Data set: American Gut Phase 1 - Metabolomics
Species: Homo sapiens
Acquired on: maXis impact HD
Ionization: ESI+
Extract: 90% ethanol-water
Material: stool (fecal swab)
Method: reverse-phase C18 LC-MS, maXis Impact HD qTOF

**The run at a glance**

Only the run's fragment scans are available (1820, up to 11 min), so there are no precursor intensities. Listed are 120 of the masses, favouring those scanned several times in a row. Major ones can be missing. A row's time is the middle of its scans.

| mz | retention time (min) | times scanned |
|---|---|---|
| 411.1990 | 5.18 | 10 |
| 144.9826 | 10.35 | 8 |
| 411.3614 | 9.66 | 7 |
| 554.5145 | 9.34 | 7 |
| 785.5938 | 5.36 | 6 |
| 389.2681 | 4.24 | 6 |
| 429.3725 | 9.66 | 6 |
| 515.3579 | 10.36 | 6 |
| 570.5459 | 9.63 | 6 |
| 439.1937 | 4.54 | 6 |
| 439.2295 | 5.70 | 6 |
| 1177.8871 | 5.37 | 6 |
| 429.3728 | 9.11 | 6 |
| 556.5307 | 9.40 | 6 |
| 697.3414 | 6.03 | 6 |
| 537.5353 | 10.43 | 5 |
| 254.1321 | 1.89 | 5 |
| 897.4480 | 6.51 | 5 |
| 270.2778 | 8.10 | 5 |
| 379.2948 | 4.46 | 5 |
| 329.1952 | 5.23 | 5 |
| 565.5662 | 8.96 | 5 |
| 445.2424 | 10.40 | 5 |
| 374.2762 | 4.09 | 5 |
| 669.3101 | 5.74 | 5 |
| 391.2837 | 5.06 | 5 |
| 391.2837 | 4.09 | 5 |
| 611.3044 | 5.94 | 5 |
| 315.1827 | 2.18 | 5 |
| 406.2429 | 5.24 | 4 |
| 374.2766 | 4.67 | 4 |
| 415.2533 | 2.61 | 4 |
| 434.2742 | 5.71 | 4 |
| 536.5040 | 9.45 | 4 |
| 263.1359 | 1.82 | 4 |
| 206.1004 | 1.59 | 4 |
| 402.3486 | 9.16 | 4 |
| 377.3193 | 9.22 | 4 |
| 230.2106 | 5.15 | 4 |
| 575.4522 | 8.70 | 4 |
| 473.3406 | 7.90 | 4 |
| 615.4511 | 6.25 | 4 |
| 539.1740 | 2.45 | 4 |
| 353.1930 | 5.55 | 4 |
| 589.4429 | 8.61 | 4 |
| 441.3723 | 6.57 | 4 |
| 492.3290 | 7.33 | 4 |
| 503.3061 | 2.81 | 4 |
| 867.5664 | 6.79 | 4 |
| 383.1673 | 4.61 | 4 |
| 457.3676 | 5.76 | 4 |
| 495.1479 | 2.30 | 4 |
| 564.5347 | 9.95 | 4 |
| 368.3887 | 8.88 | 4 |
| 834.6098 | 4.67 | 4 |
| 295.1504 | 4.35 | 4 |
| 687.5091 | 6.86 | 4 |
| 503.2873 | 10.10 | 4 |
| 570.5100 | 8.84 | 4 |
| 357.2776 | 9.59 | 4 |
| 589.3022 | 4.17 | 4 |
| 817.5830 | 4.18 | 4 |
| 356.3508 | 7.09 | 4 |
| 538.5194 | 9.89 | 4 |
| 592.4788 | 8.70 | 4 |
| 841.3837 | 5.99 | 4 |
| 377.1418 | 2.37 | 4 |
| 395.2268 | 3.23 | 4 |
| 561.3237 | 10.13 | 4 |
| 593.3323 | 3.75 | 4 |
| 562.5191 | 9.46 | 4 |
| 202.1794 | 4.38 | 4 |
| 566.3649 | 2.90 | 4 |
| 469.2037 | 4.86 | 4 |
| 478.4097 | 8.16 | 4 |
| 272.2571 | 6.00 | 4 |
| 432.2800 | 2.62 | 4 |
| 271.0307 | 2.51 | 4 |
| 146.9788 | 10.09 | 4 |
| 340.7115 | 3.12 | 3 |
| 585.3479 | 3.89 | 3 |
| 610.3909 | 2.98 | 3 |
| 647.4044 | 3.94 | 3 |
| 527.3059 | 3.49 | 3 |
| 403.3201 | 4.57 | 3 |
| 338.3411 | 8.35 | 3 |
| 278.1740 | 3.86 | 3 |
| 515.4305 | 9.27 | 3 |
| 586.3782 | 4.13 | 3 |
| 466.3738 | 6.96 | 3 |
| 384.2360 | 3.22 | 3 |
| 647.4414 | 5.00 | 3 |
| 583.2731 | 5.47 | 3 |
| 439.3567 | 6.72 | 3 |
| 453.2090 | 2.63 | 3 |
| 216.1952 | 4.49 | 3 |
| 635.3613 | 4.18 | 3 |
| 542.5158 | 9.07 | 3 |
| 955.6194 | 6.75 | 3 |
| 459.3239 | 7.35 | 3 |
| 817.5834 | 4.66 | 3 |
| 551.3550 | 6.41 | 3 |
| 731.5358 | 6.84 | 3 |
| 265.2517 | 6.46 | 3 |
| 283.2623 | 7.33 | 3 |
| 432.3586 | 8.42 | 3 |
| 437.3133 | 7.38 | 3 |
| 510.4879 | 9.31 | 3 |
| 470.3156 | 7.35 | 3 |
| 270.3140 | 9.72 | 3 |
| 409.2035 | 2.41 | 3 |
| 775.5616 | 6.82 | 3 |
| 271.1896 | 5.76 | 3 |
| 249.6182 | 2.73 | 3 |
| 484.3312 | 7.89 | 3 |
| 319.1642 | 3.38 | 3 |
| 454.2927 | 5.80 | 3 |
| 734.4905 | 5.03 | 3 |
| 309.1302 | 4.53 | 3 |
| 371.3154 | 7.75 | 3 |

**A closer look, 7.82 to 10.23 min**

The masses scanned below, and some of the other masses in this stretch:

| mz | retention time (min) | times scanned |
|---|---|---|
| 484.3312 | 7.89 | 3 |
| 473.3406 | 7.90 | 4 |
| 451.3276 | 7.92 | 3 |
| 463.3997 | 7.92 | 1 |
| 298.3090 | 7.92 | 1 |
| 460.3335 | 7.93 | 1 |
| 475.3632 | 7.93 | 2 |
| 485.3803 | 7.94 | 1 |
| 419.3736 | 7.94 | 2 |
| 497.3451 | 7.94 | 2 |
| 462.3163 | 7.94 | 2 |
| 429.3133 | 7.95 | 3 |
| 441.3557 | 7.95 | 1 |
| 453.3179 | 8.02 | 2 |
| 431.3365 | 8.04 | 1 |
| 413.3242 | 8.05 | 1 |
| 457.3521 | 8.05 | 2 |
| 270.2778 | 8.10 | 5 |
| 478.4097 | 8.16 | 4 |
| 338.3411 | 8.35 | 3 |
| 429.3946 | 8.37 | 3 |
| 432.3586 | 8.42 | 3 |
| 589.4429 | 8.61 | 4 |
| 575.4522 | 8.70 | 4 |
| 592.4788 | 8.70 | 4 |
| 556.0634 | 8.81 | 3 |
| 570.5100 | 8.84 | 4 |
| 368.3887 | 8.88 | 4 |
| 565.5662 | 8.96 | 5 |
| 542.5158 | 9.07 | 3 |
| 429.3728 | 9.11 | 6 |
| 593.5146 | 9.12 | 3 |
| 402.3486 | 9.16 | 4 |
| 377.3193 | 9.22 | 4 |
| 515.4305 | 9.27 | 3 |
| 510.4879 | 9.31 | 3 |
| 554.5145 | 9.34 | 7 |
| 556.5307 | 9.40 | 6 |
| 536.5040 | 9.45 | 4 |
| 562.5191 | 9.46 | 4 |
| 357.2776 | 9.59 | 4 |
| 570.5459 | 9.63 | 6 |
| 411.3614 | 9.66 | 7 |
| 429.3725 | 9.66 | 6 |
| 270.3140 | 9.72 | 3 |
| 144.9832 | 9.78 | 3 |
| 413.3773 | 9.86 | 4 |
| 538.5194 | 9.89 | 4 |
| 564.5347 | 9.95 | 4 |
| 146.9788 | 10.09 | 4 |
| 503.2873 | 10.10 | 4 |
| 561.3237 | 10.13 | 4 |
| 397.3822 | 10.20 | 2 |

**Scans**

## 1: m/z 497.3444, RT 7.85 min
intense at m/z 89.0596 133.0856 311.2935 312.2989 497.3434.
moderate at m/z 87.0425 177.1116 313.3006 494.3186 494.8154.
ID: Ion formula probably C26H50NaO7+. Confidence 0.57.
Assigned peaks:
  m/z 87.0425 C4H7O2+
  m/z 311.2935 C20H39O2+
  m/z 497.3434 C26H50NaO7+ precursor

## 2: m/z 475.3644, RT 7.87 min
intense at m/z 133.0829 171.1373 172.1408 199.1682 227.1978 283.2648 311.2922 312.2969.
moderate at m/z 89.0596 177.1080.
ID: Ion formula probably C26H51O7+. This scan alone may not settle the call. Confidence 0.75.
Assigned peaks:
  m/z 171.1373 C10H19O2+
  m/z 199.1682 C12H23O2+
  m/z 227.1978 C14H27O2+
  m/z 311.2922 C20H39O2+

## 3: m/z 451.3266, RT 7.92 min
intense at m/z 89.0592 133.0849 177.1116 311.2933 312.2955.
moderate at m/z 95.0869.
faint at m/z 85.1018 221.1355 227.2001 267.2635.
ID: Candidate ion formulas, none certain: C23H47O8+, score 0.51. If right, neutral C23H46O8, [M+H]+. Under C23H47O8+: assigned product ions: 311.2933 C20H39O2+, 177.1116 C8H17O4+, 133.0849 C6H13O3+, 89.0592 C4H9O2+.

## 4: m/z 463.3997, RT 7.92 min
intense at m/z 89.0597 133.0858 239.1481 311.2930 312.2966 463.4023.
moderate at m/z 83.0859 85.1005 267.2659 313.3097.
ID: Likely formula C26H54O6 ([M+H]+, ion C26H55O6+). Confidence 0.86. Likely class: Organooxygen compounds.
Structure candidates for C26H54O6 [M+H]+, most likely first:
  52% 2-[2-[2-[2-(2-hexadecoxyethoxy)ethoxy]ethoxy]ethoxy]ethanol, CCCCCCCCCCCCCCCCOCCOCCOCCOCCOCCO
  48% other
Assigned peaks:
  m/z 83.0859 C6H11+
  m/z 85.1005 C6H13+
  m/z 239.1481 C10H23O6+
  m/z 313.3097 C20H41O2+
  m/z 463.4023 C26H55O6+ precursor

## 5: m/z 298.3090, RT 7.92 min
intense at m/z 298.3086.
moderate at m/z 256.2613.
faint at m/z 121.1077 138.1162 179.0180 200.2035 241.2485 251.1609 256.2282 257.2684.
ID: Likely formula C19H39NO ([M+H]+, ion C19H40NO+).

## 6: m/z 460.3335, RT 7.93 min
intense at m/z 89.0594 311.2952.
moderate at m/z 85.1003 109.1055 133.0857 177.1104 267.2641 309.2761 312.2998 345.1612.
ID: Small ions: 89.0594 C4H9O2+, 85.1003 C6H13+. Possible markers: 89.0594 (polyethylene glycol unit).

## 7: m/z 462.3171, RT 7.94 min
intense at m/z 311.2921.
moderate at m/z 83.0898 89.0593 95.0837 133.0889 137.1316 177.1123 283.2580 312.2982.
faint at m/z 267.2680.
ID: Ion formula probably C27H44NO5+. This scan alone may not settle the call. Confidence 0.77.
Structure candidates for C27H40O5 [M+NH4]+, most likely first:
  13% CC1CCC2(OC1)OC1CC3C4CCC5CC(O)CCC5(C)C4C(=O)C(=O)C3(C)C1C2C
  8% CC1COC2(OC3CC4C5CCC6CC(O)CCC6(C)C5CC(=O)C4(C)C3C2C)C(=O)C1
  8% Nummularogenin, CC1CCC2(OC1)OC1CC3C4CCC5CC(O)C(=O)CC5(C)C4CC(=O)C3(C)C1C2C
  7% CC1COC2(OC3CC4C5CC(=O)C6CC(O)CCC6(C)C5CCC4(C)C3C2C)C(=O)C1
  64% other
Assigned peaks:
  m/z 137.1316 C10H17+
  m/z 267.2680 C18H35O+
  m/z 311.2921 C20H39O2+

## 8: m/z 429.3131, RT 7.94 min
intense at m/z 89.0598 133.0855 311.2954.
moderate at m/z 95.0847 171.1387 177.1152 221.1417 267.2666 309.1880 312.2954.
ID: Ion formula probably C26H41N2O3+. This scan alone may not settle the call. Confidence 0.68.
Assigned peaks:
  m/z 95.0847 C7H11+
  m/z 177.1152 C11H15NO+•
  m/z 221.1417 C13H19NO2+•
  m/z 267.2666 C18H35O+

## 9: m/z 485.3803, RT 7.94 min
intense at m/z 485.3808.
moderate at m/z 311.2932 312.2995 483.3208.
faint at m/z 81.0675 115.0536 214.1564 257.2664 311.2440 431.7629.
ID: Comes out with scan 4, and the two masses fit one molecule, C26H54O6, as [M+H]+ there and [M+Na]+ here. Going by this scan only: Ion formula probably C28H53O6+. This scan alone may not settle the call.

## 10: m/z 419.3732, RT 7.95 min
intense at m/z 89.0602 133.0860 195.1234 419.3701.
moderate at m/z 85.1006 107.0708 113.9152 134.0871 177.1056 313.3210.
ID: Likely formula C24H50O5 ([M+H]+, ion C24H51O5+). Confidence 0.75. Likely class: Organooxygen compounds.
Structure candidates for C24H50O5 [M+H]+, most likely first:
  38% 2-[2-[2-(2-hexadecoxyethoxy)ethoxy]ethoxy]ethanol, CCCCCCCCCCCCCCCCOCCOCCOCCOCCO
  62% other
Assigned peaks:
  m/z 85.1006 C6H13+
  m/z 107.0708 C4H11O3+
  m/z 195.1234 C8H19O5+
  m/z 419.3701 C24H51O5+ precursor

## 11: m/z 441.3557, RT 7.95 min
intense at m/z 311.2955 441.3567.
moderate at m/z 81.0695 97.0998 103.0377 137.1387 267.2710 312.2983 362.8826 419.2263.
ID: Appears at about the same time as scan 10, and together they fit one molecule, C24H50O5, as [M+H]+ there and [M+Na]+ here. Going by this scan only: Ion formula probably C26H49O5+. This scan alone may not settle the call.

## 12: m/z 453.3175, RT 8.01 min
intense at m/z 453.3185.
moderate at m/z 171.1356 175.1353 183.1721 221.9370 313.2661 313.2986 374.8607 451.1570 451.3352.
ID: Ion formula probably C26H45O6+. This scan alone may not settle the call.

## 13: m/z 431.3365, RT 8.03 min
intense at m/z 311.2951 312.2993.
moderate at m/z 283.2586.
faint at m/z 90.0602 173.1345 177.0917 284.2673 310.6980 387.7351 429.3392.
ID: Ion formula probably C24H47O6+. This scan alone may not settle the call. Confidence 0.87.
Assigned peaks:
  m/z 311.2951 C20H39O2+

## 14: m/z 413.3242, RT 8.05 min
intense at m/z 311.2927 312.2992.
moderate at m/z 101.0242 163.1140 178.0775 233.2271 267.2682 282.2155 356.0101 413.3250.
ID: Ion formula probably C24H45O5+. This ion alone may not settle the call. Confidence 0.62.
Assigned peaks:
  m/z 233.2271 C17H29+
  m/z 267.2682 C18H35O+
  m/z 311.2927 C20H39O2+
  m/z 413.3250 C24H45O5+ precursor

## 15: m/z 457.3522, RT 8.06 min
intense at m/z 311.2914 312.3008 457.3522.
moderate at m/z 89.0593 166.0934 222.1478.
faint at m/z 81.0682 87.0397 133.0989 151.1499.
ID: Ion formula probably C26H49O6+. This scan alone may not settle the call. Confidence 0.88.
Assigned peaks:
  m/z 311.2914 C20H39O2+
  m/z 457.3522 C26H49O6+ precursor

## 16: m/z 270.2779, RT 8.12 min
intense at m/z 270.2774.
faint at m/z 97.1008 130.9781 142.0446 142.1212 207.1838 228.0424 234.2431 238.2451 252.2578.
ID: Ion formula probably C17H36NO+.

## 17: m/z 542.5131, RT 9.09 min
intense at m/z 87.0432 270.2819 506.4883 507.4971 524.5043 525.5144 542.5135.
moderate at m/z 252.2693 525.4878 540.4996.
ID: The ion is C33H68NO4+. Confidence 0.94.
Assigned peaks:
  m/z 87.0432 C4H7O2+
  m/z 252.2693 C17H34N+
  m/z 506.4883 C33H64NO2+ loss of 2 H2O
  m/z 524.5043 C33H66NO3+ loss of H2O
  m/z 525.4878 C33H65O4+ loss of NH3
  m/z 542.5135 C33H68NO4+ precursor

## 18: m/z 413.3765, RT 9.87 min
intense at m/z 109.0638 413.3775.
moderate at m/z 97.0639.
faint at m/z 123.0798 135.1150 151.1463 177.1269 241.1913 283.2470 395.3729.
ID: The ion is C29H49O+. Confidence 0.95. Likely class: Steroids and steroid derivatives.
Structure candidates for C29H48O [M+H]+, most likely first:
  10% CCC1CC2=CC(=O)CCC2(C)C2CCC3(C)C(C(C)CCCC(C)C)CCC3C12
  8% CC(C)CCCC(C)C1CCC2C3C(CCC12C)C1(C)CCC(=O)C=C1CC3(C)C
  5% CC(C)C(C)CCC(C)C1CCC2C3C(C)CC4=CC(=O)CCC4(C)C3CCC12C
  77% other
Assigned peaks:
  m/z 97.0639 C6H9O+
  m/z 109.0638 C7H9O+
  m/z 123.0798 C8H11O+
  m/z 135.1150 C10H15+
  m/z 151.1463 C11H19+
  m/z 177.1269 C12H17O+
  m/z 413.3775 C29H49O+ precursor

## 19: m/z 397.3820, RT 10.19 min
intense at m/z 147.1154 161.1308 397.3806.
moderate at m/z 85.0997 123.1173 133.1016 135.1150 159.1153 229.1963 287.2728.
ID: The ion is C29H49+. Confidence 0.96. Likely class: Steroids and steroid derivatives.
Assigned peaks:
  m/z 85.0997 C6H13+
  m/z 123.1173 C9H15+
  m/z 133.1016 C10H13+
  m/z 135.1150 C10H15+
  m/z 147.1154 C11H15+
  m/z 159.1153 C12H15+
  m/z 161.1308 C12H17+
  m/z 287.2728 C21H35+
  m/z 397.3806 C29H49+ precursor

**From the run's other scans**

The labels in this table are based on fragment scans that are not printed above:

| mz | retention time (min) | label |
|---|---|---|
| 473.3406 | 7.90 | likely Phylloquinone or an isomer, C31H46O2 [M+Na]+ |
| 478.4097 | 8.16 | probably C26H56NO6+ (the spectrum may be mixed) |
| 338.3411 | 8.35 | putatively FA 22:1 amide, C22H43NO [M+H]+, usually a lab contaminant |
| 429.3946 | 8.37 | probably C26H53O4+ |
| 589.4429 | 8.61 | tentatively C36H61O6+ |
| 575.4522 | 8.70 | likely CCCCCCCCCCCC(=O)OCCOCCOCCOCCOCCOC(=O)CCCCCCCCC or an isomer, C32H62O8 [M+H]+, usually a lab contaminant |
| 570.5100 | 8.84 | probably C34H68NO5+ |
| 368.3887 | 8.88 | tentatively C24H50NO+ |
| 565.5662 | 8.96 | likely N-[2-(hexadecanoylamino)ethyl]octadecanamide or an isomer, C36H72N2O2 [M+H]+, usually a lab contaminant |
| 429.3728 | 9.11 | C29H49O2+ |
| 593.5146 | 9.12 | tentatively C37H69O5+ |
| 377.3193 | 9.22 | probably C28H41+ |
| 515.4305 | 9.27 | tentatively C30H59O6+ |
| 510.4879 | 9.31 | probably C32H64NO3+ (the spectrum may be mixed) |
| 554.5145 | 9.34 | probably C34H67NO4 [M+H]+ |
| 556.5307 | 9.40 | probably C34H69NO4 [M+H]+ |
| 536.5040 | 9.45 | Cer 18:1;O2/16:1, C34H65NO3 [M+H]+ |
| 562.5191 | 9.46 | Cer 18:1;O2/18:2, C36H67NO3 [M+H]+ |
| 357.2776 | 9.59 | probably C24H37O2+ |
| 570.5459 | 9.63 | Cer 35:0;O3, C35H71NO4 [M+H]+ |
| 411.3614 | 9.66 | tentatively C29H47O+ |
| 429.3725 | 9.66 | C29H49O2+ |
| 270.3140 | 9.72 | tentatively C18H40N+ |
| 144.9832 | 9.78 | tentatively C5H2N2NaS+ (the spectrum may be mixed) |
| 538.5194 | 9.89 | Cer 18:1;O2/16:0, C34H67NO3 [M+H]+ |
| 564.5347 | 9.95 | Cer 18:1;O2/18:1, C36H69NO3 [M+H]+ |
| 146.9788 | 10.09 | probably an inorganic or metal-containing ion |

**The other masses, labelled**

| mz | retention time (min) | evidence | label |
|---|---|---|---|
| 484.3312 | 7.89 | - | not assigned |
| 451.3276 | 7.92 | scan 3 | not assigned |
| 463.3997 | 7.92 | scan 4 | probably C26H54O6 [M+H]+ |
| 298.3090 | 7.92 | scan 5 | probably C19H39NO [M+H]+ |
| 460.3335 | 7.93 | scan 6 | not assigned |
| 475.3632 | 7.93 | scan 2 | tentatively C26H51O7+ |
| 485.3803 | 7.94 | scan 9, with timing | tentatively C28H53O6+, though it may just be [M+Na]+ of the molecule that gives 463.3997 (C26H54O6) |
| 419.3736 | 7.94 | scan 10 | probably C24H50O5 [M+H]+ |
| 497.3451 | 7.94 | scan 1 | tentatively C26H50NaO7+ |
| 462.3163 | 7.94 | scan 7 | tentatively C27H44NO5+ |
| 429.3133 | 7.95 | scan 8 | tentatively C26H41N2O3+ |
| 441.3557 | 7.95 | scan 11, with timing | tentatively C26H49O5+, though it may just be [M+Na]+ of the molecule that gives 419.3736 (C24H50O5) |
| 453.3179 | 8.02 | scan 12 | tentatively C26H45O6+ |
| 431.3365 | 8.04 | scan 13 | tentatively C24H47O6+ |
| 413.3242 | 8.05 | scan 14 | tentatively C24H45O5+ |
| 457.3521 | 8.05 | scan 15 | tentatively C26H49O6+ |
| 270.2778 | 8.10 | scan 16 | tentatively C17H36NO+ |
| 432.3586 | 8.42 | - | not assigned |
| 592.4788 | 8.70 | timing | probably [M+NH4]+ of the molecule that gives 575.4522 (C32H62O8), usually a lab contaminant |
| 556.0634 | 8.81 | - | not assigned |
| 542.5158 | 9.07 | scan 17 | C33H68NO4+ |
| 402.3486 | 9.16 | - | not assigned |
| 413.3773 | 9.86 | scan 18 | C29H49O+ |
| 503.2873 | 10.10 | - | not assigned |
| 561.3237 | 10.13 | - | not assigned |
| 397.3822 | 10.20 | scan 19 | C29H49+ |

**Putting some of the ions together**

- At 8.70 min, 2 masses probably come from one molecule, likely CCCCCCCCCCCC(=O)OCCOCCOCCOCCOCCOC(=O)CCCCCCCCC or an isomer (C32H62O8), usually a lab contaminant: 575.4522 [M+H]+ and 592.4788 [M+NH4]+.